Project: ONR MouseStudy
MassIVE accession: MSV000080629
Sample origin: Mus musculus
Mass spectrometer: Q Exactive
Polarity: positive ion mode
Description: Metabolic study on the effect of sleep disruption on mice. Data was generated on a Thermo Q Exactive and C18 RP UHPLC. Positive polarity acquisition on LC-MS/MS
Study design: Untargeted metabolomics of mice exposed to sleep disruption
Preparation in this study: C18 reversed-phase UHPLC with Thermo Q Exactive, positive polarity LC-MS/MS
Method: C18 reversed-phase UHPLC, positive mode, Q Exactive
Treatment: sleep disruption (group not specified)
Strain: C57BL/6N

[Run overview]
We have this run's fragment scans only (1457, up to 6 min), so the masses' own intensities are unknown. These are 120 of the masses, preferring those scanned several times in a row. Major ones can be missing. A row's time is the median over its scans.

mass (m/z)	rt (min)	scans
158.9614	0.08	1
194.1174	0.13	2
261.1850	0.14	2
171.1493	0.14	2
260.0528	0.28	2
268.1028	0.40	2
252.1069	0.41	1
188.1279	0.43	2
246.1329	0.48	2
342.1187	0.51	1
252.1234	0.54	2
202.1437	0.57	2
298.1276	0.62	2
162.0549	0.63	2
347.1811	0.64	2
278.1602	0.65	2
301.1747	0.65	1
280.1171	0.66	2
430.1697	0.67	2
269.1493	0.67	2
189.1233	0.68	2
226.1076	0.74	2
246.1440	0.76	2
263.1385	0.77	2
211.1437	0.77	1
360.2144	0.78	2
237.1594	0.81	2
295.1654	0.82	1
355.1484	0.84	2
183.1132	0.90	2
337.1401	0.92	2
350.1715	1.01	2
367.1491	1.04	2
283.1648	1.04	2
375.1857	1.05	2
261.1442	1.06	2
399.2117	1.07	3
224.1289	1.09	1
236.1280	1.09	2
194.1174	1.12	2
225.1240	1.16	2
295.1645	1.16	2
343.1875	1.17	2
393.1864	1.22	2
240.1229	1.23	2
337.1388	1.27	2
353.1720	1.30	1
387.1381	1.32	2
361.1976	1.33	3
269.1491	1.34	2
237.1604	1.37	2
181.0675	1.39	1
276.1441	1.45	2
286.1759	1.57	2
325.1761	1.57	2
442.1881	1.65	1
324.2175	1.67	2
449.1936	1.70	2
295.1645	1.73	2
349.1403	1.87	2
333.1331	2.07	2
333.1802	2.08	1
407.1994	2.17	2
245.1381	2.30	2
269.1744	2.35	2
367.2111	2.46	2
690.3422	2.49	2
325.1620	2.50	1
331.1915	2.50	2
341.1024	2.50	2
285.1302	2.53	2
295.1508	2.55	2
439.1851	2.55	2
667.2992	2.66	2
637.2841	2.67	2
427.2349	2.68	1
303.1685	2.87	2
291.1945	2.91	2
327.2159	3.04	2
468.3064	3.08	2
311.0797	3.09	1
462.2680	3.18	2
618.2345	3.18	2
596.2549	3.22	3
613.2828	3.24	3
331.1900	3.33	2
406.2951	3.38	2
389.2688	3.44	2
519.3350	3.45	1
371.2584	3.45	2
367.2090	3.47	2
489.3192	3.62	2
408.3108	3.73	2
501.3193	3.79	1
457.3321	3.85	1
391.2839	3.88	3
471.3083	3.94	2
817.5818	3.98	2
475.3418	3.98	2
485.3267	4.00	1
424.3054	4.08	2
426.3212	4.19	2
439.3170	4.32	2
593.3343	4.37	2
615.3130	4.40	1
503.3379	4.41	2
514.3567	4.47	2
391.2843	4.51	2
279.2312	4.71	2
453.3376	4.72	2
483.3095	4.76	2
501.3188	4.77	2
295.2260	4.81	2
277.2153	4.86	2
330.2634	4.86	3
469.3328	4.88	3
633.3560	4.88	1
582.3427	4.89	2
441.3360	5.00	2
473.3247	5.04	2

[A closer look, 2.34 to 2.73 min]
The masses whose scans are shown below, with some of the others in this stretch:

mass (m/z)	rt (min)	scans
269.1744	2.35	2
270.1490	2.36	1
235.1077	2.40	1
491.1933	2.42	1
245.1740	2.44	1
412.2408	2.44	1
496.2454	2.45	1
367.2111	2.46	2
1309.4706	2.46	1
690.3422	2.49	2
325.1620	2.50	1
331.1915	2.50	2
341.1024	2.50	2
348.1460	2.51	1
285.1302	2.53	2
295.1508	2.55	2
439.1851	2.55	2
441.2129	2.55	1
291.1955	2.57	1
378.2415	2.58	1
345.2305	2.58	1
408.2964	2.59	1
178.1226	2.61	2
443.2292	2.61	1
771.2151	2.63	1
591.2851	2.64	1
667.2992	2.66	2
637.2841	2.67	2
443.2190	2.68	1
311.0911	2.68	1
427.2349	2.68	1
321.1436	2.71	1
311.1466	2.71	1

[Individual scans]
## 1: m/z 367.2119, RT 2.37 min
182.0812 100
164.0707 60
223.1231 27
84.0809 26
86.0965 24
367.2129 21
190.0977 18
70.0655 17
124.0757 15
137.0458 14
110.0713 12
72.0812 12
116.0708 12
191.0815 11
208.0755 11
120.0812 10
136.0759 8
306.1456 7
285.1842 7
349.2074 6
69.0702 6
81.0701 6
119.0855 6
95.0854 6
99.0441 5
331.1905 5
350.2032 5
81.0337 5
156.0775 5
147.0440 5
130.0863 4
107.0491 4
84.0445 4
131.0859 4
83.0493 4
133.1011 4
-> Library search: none. Formula: undetermined. Fragments with one fitting formula: 120.0812 C8H10N+, 119.0855 C9H11+, 116.0708 C5H10NO2+, 95.0854 C7H11+, 86.0965 C5H12N+, 84.0809 C5H10N+, 81.0701 C6H9+, 72.0812 C4H10N+, 70.0655 C4H8N+, 69.0702 C5H9+.

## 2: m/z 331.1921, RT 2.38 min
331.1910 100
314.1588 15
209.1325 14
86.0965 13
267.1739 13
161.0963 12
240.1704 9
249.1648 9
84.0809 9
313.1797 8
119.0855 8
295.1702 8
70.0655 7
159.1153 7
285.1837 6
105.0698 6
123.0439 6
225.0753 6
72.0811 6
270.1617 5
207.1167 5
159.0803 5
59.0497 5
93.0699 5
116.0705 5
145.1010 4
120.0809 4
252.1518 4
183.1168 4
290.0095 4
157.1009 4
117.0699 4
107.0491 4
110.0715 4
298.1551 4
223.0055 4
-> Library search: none. Formula: undetermined. Neutral losses: 2 H2O to 295.1702. Fragments with one fitting formula: 157.1009 C12H13+, 145.1010 C11H13+, 120.0809 C8H10N+, 119.0855 C9H11+, 117.0699 C9H9+, 116.0705 C5H10NO2+, 105.0698 C8H9+, 93.0699 C7H9+, 86.0965 C5H12N+, 84.0809 C5H10N+, 72.0811 C4H10N+, 70.0655 C4H8N+, 59.0497 C3H7O+.

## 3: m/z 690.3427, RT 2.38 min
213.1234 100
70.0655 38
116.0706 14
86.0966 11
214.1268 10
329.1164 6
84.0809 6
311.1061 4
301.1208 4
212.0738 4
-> Composition C30H52N5O11S+; not identified further. Estimated probability 0.91.
Annotated peaks:
70.0655: C4H8N+
84.0809: C5H10N+
86.0966: C5H12N+
116.0706: C5H10NO2+
212.0738: C10H14NO2S+
213.1234: C10H17N2O3+

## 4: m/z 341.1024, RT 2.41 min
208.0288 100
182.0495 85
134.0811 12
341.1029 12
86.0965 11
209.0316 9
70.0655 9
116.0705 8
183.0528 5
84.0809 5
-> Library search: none. Formula: undetermined. Fragments with one fitting formula: 134.0811 C5H12NO3+, 116.0705 C5H10NO2+, 86.0965 C5H12N+, 70.0655 C4H8N+.

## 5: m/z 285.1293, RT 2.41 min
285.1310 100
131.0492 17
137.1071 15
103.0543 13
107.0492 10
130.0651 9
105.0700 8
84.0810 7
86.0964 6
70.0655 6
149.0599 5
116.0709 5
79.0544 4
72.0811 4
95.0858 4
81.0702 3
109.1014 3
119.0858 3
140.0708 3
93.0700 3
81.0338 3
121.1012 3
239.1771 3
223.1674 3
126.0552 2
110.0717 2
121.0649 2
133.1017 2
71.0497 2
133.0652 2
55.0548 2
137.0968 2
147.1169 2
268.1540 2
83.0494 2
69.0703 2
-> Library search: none. Formula: undetermined. Fragments with one fitting formula: 147.1169 C11H15+, 137.0968 C9H13O+, 119.0858 C9H11+, 116.0709 C5H10NO2+, 109.1014 C8H13+, 105.0700 C8H9+, 103.0543 C8H7+, 95.0858 C7H11+, 93.0700 C7H9+, 84.0810 C5H10N+, 83.0494 C5H7O+, 81.0702 C6H9+, 79.0544 C6H7+, 72.0811 C4H10N+, 71.0497 C4H7O+, 70.0655 C4H8N+, 69.0703 C5H9+, 55.0548 C4H7+.

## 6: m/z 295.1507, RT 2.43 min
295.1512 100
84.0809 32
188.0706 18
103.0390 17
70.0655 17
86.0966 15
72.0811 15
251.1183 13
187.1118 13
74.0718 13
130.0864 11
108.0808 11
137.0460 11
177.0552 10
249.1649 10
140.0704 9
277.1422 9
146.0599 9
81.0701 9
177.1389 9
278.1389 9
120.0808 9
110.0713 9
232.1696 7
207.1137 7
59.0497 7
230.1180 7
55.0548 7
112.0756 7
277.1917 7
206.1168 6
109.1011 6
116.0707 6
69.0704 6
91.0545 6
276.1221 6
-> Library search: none. Ranked ion formulas (unconfirmed): C12H19N6O3+, score 0.57. Top candidate: [M+H]+ of C12H18N6O3. Assuming C12H19N6O3+: assigned ions: 277.1422 C12H17N6O2+, 146.0599 C9H8NO+, 140.0704 C7H10NO2+, 137.0460 C5H5N4O+, 130.0864 C6H12NO2+, 120.0808 C8H10N+, 116.0707 C5H10NO2+, 112.0756 C6H10NO+, 110.0713 C5H8N3+, 109.1011 C8H13+, 108.0808 C7H10N+, 103.0390 C4H7O3+, 91.0545 C7H7+, 86.0966 C5H12N+, 84.0809 C5H10N+, 81.0701 C6H9+, 72.0811 C4H10N+, 70.0655 C4H8N+, 69.0704 C5H9+, 59.0497 C3H7O+, 55.0548 C4H7+.

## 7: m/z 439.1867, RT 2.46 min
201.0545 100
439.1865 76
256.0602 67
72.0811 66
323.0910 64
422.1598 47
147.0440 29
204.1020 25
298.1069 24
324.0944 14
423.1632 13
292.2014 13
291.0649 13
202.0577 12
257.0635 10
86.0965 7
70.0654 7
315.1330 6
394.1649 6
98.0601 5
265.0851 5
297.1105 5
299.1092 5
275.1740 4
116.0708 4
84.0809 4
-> C24H27N2O6+; most likely C24H26N2O6 as [M+H]+. No structure assigned. Estimated probability 0.86.
Annotated peaks:
70.0654: C4H8N+
72.0811: C4H10N+
84.0809: C5H10N+
86.0965: C5H12N+
98.0601: C5H8NO+
116.0708: C5H10NO2+
147.0440: C9H7O2+
201.0545: C12H9O3+
204.1020: C12H14NO2+
256.0602: C14H10NO4+
265.0851: C17H13O3+
275.1740: C16H23N2O2+
291.0649: C18H11O4+
297.1105: C18H17O4+
298.1069: C17H16NO4+
315.1330: C17H19N2O4+
323.0910: C19H15O5+
394.1649: C23H24NO5+ loss of CH3NO
422.1598: C24H24NO6+ loss of NH3
439.1865: C24H27N2O6+ precursor

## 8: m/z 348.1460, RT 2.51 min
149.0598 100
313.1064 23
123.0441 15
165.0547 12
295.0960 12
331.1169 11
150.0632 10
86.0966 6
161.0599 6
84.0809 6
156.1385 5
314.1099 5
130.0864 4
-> C18H22NO6+; most likely C18H18O6 as [M+NH4]+. No structure assigned. Estimated probability 0.98. Likely class: Furanoid lignans.
Annotated peaks:
123.0441: C7H7O2+
149.0598: C9H9O2+
161.0599: C10H9O2+
165.0547: C9H9O3+
295.0960: C18H15O4+ loss of 2 H2O + NH3
313.1064: C18H17O5+ loss of H2O + NH3
331.1169: C18H19O6+ loss of NH3

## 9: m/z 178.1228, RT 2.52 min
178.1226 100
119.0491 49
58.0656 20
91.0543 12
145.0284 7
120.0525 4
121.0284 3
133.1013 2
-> Composition C11H16NO+; not identified further. Estimated probability 1.00.
Structure candidates for C11H16NO [M]+, most likely first:
(2-formylphenyl)methyl-trimethylazanium, C[N+](C)(C)Cc1ccccc1C=O, p=0.16
trimethyl(phenacyl)azanium, C[N+](C)(C)CC(=O)c1ccccc1, p=0.09
(3-formylphenyl)methyl-trimethylazanium, C[N+](C)(C)Cc1cccc(C=O)c1, p=0.06
none of these, p=0.69
Annotated peaks:
58.0656: C3H8N+
91.0543: C7H7+ loss of C4H9NO
119.0491: C8H7O+ loss of C3H9N
178.1226: C11H16NO+ precursor

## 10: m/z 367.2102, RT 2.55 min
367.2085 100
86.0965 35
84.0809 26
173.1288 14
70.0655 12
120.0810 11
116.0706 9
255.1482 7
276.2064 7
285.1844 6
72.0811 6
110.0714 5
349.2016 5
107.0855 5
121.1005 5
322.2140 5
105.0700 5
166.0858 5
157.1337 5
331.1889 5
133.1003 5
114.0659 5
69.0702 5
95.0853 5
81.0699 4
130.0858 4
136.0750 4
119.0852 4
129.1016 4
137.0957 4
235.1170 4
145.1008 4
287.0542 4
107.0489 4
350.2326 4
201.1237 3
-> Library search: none. Formula: undetermined. Neutral losses: H2O to 349.2016, 2 H2O to 331.1889. Fragments with one fitting formula: 145.1008 C11H13+, 120.0810 C8H10N+, 119.0852 C9H11+, 116.0706 C5H10NO2+, 107.0855 C8H11+, 105.0700 C8H9+, 95.0853 C7H11+, 86.0965 C5H12N+, 84.0809 C5H10N+, 81.0699 C6H9+, 72.0811 C4H10N+, 70.0655 C4H8N+, 69.0702 C5H9+.

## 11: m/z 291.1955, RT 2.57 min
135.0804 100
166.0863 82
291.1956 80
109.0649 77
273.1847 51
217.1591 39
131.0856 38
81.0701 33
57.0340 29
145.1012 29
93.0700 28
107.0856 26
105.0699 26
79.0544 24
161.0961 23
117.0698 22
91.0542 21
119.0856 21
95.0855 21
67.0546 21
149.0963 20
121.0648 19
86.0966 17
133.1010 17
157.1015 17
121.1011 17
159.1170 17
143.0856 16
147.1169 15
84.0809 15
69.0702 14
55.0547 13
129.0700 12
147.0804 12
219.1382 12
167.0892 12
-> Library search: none. Formula: undetermined. Neutral losses: H2O to 273.1847. Fragments with one fitting formula: 159.1170 C12H15+, 157.1015 C12H13+, 147.1169 C11H15+, 145.1012 C11H13+, 143.0856 C11H11+, 131.0856 C10H11+, 129.0700 C10H9+, 119.0856 C9H11+, 117.0698 C9H9+, 107.0856 C8H11+, 105.0699 C8H9+, 95.0855 C7H11+, 93.0700 C7H9+, 91.0542 C7H7+, 86.0966 C5H12N+, 84.0809 C5H10N+, 81.0701 C6H9+, 79.0544 C6H7+, 69.0702 C5H9+, 67.0546 C5H7+, 57.0340 C3H5O+, 55.0547 C4H7+.

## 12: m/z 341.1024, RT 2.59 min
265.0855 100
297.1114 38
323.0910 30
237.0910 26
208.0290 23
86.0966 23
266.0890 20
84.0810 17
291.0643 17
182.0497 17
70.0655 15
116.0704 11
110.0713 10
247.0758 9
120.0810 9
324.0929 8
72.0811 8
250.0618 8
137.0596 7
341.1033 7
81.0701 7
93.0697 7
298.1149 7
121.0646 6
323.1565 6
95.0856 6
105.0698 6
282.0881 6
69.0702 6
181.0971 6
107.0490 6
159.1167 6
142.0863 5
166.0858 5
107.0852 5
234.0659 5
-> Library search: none. Formula: undetermined. Neutral losses: H2O to 323.0910, CO2 to 297.1114. Fragments with one fitting formula: 120.0810 C8H10N+, 116.0704 C5H10NO2+, 107.0852 C8H11+, 105.0698 C8H9+, 95.0856 C7H11+, 93.0697 C7H9+, 86.0966 C5H12N+, 84.0810 C5H10N+, 81.0701 C6H9+, 72.0811 C4H10N+, 70.0655 C4H8N+, 69.0702 C5H9+.

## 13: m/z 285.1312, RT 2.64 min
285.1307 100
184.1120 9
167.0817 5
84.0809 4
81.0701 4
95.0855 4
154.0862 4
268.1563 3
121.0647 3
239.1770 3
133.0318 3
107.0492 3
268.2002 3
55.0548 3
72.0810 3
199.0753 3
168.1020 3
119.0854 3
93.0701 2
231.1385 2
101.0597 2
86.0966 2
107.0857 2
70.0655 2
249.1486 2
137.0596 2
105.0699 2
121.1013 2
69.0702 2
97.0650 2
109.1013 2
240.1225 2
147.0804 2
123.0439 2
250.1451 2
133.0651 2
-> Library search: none. Formula: undetermined. Fragments with one fitting formula: 119.0854 C9H11+, 109.1013 C8H13+, 107.0857 C8H11+, 105.0699 C8H9+, 95.0855 C7H11+, 93.0701 C7H9+, 86.0966 C5H12N+, 84.0809 C5H10N+, 81.0701 C6H9+, 72.0810 C4H10N+, 70.0655 C4H8N+, 69.0702 C5H9+, 55.0548 C4H7+.

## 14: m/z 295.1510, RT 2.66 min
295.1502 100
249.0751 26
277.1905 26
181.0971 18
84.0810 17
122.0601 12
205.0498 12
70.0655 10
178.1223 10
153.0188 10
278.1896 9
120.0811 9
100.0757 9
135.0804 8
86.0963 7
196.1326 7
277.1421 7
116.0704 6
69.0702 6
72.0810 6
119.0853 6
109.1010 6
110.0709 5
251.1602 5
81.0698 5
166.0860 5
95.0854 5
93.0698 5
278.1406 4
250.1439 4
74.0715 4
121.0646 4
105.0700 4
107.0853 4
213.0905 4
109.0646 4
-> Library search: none. Formula: undetermined. Neutral losses: CO2 to 251.1602. Fragments with one fitting formula: 119.0853 C9H11+, 116.0704 C5H10NO2+, 110.0709 C5H8N3+, 109.1010 C8H13+, 107.0853 C8H11+, 105.0700 C8H9+, 95.0854 C7H11+, 93.0698 C7H9+, 86.0963 C5H12N+, 84.0810 C5H10N+, 81.0698 C6H9+, 74.0715 C2H8N3+, 72.0810 C4H10N+, 70.0655 C4H8N+, 69.0702 C5H9+.

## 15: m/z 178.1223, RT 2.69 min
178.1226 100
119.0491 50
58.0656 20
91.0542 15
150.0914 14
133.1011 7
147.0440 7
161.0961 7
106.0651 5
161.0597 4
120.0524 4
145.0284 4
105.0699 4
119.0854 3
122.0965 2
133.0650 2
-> Composition C11H16NO+; not identified further. Estimated probability 0.96.
Annotated peaks:
58.0656: C3H8N+
91.0542: C7H7+ loss of C4H9NO
105.0699: C8H9+ loss of C3H7NO
106.0651: C7H8N+ loss of C4H8O
119.0491: C8H7O+ loss of C3H9N
119.0854: C9H11+ loss of C2H5NO
122.0965: C8H12N+ loss of C3H4O
133.0650: C9H9O+ loss of C2H7N
150.0914: C9H12NO+ loss of C2H4
161.0961: C11H13O+ loss of NH3
178.1226: C11H16NO+ precursor

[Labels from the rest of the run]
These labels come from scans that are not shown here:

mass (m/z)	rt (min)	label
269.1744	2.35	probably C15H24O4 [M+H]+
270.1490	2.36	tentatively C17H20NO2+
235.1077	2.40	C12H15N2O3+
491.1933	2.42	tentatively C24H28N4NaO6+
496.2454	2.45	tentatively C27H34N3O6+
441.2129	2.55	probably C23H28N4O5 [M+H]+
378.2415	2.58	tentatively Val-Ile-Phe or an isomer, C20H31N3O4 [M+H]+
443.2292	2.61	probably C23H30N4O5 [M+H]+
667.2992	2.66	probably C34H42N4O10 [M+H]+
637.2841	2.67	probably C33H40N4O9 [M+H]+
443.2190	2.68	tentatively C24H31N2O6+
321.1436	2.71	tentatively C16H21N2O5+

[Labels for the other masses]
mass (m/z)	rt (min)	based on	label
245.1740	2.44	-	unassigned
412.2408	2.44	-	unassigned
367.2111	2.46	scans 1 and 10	unassigned
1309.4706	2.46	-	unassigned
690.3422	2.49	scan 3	C30H52N5O11S+
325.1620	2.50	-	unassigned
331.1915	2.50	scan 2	unassigned
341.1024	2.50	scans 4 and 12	unassigned
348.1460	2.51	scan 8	probably C18H18O6 [M+NH4]+
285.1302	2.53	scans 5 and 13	unassigned
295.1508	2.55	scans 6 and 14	unassigned
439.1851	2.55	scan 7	probably C24H26N2O6 [M+H]+
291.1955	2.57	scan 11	unassigned
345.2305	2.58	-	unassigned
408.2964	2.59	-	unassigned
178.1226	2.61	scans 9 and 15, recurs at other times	C11H16NO+ (perhaps background, or a peak's tail)
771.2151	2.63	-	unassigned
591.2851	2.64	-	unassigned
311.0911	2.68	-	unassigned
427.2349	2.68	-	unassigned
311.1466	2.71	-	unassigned